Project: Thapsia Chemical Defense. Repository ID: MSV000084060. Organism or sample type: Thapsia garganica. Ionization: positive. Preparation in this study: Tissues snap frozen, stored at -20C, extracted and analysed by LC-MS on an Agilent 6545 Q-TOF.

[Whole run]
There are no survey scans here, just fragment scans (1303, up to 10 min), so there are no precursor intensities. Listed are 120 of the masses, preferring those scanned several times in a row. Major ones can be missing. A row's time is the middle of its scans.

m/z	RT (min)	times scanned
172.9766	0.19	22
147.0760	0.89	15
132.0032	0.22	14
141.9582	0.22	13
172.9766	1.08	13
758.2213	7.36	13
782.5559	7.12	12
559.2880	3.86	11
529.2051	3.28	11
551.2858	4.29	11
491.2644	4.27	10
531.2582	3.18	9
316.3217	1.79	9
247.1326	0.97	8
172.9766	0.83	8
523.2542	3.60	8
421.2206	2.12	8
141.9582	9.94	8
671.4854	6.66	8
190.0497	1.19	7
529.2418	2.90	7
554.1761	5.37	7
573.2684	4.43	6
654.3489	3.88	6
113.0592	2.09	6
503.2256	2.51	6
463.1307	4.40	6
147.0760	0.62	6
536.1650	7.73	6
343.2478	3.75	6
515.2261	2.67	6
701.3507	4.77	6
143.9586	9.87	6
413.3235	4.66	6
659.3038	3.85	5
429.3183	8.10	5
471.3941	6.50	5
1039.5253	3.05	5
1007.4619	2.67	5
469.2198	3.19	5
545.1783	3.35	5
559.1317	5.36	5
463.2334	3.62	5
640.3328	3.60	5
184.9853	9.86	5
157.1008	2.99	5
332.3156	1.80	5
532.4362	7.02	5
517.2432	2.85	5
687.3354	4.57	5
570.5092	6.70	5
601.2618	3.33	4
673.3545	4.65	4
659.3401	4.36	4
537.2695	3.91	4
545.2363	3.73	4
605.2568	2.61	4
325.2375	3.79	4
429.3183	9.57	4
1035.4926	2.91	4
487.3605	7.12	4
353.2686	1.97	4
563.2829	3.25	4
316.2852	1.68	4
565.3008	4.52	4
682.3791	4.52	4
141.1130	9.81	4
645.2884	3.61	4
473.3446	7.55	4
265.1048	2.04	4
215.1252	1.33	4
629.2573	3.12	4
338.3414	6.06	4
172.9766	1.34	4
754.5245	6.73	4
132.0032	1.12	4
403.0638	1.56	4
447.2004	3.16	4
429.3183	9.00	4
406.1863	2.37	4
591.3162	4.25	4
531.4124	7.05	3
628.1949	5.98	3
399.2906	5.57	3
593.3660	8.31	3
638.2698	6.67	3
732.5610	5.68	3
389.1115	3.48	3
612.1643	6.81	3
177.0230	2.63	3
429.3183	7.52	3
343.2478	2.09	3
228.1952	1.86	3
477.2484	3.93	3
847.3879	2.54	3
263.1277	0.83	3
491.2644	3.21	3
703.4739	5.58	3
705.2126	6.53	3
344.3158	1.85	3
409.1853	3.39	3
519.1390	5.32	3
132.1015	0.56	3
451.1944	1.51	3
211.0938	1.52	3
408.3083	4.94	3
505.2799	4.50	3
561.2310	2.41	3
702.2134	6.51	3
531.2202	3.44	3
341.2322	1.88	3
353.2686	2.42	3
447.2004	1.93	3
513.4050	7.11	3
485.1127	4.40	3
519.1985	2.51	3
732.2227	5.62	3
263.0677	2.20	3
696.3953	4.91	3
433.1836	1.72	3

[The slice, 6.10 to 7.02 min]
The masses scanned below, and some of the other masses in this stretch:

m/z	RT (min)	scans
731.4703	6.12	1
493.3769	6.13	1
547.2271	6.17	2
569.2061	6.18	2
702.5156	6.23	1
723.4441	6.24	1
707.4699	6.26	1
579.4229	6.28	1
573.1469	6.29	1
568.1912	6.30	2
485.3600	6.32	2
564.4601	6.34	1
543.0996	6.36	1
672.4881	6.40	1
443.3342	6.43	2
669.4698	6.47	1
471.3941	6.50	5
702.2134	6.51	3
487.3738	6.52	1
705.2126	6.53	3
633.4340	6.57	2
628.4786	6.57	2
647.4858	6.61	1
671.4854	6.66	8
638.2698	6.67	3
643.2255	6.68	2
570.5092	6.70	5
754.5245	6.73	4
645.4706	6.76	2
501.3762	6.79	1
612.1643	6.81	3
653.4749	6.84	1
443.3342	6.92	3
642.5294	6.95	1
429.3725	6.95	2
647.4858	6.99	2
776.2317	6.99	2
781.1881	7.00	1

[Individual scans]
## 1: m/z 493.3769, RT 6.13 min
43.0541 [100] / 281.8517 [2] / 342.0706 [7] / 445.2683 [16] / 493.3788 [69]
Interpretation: [M+Na]+ of C30H50N2O2; probably N-arachinoyl-5-hydroxytryptamide, CCCCCCCCCCCCCCCCCCCC(=O)NCCc1c[nH]c2ccc(O)cc12 or a near isomer. Class: Indoles and derivatives. This ion alone may not settle the call.

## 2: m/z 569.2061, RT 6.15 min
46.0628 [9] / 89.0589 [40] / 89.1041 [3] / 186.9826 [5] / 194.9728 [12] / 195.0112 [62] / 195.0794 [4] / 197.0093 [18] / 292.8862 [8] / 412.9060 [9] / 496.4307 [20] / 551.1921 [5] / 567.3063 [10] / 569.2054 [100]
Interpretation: Best ion formula, uncertain: C30H34ClN2O7+. This scan alone may not settle the call.

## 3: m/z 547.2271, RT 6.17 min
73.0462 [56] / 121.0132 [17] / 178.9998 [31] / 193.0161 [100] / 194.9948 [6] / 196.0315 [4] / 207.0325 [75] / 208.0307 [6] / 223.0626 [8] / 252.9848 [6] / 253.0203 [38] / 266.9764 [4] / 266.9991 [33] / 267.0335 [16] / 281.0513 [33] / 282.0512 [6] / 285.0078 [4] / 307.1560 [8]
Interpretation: Reads as siloxane background ion.

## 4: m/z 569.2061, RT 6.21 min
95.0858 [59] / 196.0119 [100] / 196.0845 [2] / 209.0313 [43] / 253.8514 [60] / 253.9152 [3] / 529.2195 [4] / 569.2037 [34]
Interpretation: Tentatively CCC(=O)c1ccc(Cl)cc1-c1cc(=O)n(C(CCOC(C)(C)C)C(=O)Nc2ccc(C(=O)O)cc2)cc1OC (C30H33ClN2O7, [M+H]+). This scan alone may not settle the call.
Structure candidates for C30H33ClN2O7 [M+H]+, most likely first: CCC(=O)c1ccc(Cl)cc1-c1cc(=O)n(C(CCOC(C)(C)C)C(=O)Nc2ccc(C(=O)O)cc2)cc1OC: 65%; something else: 35%

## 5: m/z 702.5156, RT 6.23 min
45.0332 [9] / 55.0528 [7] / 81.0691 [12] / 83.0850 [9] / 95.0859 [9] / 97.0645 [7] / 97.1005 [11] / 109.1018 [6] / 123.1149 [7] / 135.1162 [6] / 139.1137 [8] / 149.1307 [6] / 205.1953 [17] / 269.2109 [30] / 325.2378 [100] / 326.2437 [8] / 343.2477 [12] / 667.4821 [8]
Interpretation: Best ion formula, uncertain: C38H72NO10+. This scan alone may not settle the call.

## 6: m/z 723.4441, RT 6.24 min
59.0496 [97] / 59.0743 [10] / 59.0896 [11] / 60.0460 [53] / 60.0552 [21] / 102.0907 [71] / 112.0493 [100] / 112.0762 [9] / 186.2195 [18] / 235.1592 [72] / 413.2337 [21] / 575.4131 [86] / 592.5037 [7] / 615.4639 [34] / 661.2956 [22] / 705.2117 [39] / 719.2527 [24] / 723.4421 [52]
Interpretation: Best ion formula, uncertain: C38H68KO10+. This ion alone may not settle the call.

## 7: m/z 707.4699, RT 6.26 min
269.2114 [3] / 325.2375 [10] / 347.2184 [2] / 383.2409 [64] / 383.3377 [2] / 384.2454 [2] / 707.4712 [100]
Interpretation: Best ion formula, uncertain: C38H68NaO10+. This ion alone may not settle the call.

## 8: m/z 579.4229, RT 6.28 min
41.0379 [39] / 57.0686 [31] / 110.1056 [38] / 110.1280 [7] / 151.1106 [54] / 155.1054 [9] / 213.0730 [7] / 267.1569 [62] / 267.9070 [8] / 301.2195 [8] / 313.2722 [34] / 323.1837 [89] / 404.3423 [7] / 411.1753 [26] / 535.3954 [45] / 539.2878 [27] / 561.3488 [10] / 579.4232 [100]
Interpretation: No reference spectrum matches. Formula: undetermined. By mass alone: 57.0686 C4H9+, 41.0379 C3H5+.

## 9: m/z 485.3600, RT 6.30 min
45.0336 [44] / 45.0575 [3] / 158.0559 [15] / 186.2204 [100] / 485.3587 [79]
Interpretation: Best ion formula, uncertain: C29H50NaO4+. This ion alone may not settle the call.

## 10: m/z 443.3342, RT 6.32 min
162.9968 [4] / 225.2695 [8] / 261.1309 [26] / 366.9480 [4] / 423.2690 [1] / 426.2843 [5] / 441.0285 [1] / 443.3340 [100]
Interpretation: Best ion formula, uncertain: C23H48NaO6+.
Structure candidates for C23H48O6 [M+Na]+, most likely first: 2-[2-[2-[2-(2-tridecoxyethoxy)ethoxy]ethoxy]ethoxy]ethanol, CCCCCCCCCCCCCOCCOCCOCCOCCOCCO: 14%; something else: 86%

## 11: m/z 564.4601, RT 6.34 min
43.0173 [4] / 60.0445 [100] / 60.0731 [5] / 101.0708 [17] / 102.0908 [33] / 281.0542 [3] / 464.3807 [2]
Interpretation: Best ion formula, uncertain: C32H63NNaO5+. This ion alone may not settle the call.

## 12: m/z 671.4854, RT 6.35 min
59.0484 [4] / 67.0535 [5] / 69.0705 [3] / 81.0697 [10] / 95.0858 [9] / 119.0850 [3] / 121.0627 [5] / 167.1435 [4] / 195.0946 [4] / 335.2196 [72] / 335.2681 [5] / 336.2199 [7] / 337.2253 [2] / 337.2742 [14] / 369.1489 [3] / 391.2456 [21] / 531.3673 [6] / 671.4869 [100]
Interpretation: Best ion formula, uncertain: C39H68NaO7+. This scan alone may not settle the call.
Structure candidates for C39H68O7 [M+Na]+, most likely first: Uvaricin, CCCCCCCCCCC(OC(C)=O)C1CCC(C2CCC(C(O)CCCCCCCCCCCCC3=CC(C)OC3=O)O2)O1: 16%; CCCCCCCCCCCCC(OC(C)=O)C1CCC(C(CCCCCCCCCCCCC2=CC(C)OC2=O)OC(C)=O)O1: 3%; CCCCCCCCCCC(OC(C)=O)C1CCC(C2CCC(C(O)CCCCCCCCCCCCC3C=C(C)OC3=O)O2)O1: 3%; something else: 78%

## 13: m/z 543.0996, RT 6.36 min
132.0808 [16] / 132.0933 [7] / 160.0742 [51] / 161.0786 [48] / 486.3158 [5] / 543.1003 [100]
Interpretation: Best ion formula, uncertain: C27H20ClN6O3S+.
Structure candidates for C27H19ClN6O3S [M+H]+, most likely first: Cc1nnc2n1-c1sc(C#CCN3C(=O)CCc4ccccc43)cc1C(c1cc([N+](=O)[O-])ccc1Cl)=NC2: 47%; something else: 53%

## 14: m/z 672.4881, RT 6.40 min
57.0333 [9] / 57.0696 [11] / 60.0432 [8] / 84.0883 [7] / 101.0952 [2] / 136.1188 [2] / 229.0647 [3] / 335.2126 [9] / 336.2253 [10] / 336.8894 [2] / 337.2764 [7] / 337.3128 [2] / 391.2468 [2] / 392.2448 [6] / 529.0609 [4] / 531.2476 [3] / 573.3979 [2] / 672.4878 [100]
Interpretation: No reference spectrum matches. Formula: undetermined. By mass alone: 60.0432 C2H6NO+, 57.0696 C4H9+, 57.0333 C3H5O+.

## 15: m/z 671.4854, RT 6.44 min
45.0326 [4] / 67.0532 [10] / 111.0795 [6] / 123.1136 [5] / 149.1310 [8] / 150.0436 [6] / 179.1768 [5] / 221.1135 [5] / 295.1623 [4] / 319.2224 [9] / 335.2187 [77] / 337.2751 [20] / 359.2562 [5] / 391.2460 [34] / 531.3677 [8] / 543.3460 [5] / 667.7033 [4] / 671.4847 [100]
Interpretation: Best ion formula, uncertain: C39H68NaO7+. This scan alone may not settle the call.
Structure candidates for C39H68O7 [M+Na]+, most likely first: Uvaricin, CCCCCCCCCCC(OC(C)=O)C1CCC(C2CCC(C(O)CCCCCCCCCCCCC3=CC(C)OC3=O)O2)O1: 11%; something else: 89%

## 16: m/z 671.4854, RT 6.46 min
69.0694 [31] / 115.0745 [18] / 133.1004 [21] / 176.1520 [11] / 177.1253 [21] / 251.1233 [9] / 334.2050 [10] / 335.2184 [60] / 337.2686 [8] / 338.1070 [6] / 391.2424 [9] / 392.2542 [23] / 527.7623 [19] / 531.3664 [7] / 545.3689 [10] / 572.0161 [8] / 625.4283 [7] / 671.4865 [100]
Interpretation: Best ion formula, uncertain: C39H68NaO7+. This scan alone may not settle the call.
Structure candidates for C39H68O7 [M+Na]+, most likely first: Uvaricin, CCCCCCCCCCC(OC(C)=O)C1CCC(C2CCC(C(O)CCCCCCCCCCCCC3=CC(C)OC3=O)O2)O1: 11%; something else: 89%

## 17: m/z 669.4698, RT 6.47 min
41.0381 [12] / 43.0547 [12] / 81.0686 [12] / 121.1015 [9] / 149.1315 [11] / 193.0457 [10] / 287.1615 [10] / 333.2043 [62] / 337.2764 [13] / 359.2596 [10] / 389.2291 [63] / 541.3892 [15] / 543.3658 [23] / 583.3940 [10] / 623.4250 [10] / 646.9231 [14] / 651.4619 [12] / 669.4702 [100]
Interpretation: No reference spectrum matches. Formula candidates: C36H65N2O9+ 0.57; C39H66NaO7+ 0.36. If right, neutral C36H64N2O9, [M+H]+. Mass differences fit C2H6O to 623.4250. By mass alone: 121.1015 C9H13+, 43.0547 C3H7+, 41.0381 C3H5+.

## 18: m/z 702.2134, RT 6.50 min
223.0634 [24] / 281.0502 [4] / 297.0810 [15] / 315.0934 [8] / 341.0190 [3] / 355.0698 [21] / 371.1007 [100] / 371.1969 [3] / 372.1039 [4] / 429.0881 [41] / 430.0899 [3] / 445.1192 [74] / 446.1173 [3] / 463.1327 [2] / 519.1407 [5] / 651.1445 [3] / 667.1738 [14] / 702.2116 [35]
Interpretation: Reads as siloxane background ion. This scan alone may not settle the call.

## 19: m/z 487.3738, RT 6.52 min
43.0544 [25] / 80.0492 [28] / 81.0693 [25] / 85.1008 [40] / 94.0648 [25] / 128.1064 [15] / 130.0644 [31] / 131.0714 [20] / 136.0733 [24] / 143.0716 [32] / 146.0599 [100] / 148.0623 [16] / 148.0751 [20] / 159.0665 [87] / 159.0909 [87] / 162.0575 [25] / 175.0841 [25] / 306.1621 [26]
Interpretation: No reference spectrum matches. Formula candidates: C26H51N2O6+ 0.35. By mass alone: 159.0909 C10H11N2+, 130.0644 C9H8N+, 85.1008 C6H13+, 81.0693 C6H9+, 80.0492 C5H6N+.

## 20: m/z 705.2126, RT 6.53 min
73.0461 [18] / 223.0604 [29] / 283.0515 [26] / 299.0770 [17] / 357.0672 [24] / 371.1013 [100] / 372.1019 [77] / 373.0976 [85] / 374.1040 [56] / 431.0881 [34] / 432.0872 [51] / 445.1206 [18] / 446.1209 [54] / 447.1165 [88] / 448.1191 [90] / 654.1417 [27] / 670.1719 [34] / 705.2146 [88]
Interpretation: Reads as siloxane background ion. This scan alone may not settle the call.

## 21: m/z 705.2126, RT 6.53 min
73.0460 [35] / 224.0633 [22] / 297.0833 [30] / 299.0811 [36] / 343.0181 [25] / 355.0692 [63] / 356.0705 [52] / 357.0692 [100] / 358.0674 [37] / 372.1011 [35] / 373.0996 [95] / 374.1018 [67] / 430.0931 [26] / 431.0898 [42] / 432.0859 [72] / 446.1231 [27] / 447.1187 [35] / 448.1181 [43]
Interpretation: Reads as siloxane background ion. This scan alone may not settle the call.

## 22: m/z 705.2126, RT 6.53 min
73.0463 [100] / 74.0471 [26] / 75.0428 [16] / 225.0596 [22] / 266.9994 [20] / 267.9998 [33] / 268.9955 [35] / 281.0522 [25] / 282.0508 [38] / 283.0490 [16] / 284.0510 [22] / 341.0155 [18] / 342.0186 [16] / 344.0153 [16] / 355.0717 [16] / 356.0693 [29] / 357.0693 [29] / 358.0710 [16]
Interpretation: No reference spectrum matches. Formula: undetermined. By mass alone: 75.0428 C3H7O2+.

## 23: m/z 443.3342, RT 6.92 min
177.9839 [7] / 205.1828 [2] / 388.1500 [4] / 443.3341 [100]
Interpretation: Best ion formula, uncertain: C23H48NaO6+. This scan alone may not settle the call.

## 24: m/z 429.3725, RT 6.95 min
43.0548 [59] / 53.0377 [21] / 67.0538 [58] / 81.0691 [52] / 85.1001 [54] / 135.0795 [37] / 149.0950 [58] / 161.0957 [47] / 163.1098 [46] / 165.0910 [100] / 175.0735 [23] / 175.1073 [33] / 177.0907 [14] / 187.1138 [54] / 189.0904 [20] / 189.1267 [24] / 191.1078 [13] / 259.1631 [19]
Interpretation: Best ion formula, uncertain: C29H49O2+.

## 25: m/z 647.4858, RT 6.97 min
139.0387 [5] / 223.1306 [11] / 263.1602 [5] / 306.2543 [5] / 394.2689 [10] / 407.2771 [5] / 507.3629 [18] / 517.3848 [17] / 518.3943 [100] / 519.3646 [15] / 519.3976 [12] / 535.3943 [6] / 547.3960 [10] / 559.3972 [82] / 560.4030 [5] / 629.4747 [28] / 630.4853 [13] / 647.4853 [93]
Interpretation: Best ion formula, uncertain: C37H68NaO7+. This ion alone may not settle the call.

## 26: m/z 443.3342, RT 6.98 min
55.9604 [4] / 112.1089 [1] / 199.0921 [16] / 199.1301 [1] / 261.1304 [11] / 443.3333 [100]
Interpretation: Best ion formula, uncertain: C23H48NaO6+.
Structure candidates for C23H48O6 [M+Na]+, most likely first: 2-[2-[2-[2-(2-tridecoxyethoxy)ethoxy]ethoxy]ethoxy]ethanol, CCCCCCCCCCCCCOCCOCCOCCOCCOCCO: 28%; something else: 72%

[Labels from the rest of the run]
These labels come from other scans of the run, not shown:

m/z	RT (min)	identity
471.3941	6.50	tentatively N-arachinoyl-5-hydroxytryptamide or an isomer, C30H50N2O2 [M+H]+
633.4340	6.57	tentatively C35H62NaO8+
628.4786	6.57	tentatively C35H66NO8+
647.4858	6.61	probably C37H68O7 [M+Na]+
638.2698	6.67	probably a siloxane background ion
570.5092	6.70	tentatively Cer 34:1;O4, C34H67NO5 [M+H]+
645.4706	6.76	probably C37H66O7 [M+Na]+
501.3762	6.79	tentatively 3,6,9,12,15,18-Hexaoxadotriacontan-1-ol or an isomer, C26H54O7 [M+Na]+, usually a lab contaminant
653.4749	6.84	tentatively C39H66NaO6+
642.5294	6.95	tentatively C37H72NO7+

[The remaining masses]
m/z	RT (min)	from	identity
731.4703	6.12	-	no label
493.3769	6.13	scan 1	likely N-arachinoyl-5-hydroxytryptamide or an isomer, C30H50N2O2 [M+Na]+
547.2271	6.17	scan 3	probably a siloxane background ion
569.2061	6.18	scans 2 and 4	tentatively CCC(=O)c1ccc(Cl)cc1-c1cc(=O)n(C(CCOC(C)(C)C)C(=O)Nc2ccc(C(=O)O)cc2)cc1OC, C30H33ClN2O7 [M+H]+
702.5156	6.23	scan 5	tentatively C38H72NO10+
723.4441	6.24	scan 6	tentatively C38H68KO10+
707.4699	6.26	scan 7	tentatively C38H68NaO10+
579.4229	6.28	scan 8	no label
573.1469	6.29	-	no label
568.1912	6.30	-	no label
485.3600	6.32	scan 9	tentatively C29H50NaO4+
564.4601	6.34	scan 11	tentatively C32H63NNaO5+
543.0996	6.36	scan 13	tentatively C27H20ClN6O3S+
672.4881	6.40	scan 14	no label
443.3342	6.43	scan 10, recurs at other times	tentatively C23H48NaO6+ (perhaps background, or a peak's tail)
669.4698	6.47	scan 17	no label
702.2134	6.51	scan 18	probably a siloxane background ion
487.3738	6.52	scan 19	no label
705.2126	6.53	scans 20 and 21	probably a siloxane background ion
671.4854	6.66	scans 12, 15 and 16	tentatively C39H68NaO7+
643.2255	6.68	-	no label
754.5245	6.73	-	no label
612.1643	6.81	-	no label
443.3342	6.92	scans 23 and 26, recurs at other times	tentatively C23H48NaO6+ (perhaps background, or a peak's tail)
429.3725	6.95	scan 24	tentatively C29H49O2+
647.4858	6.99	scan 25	tentatively C37H68NaO7+
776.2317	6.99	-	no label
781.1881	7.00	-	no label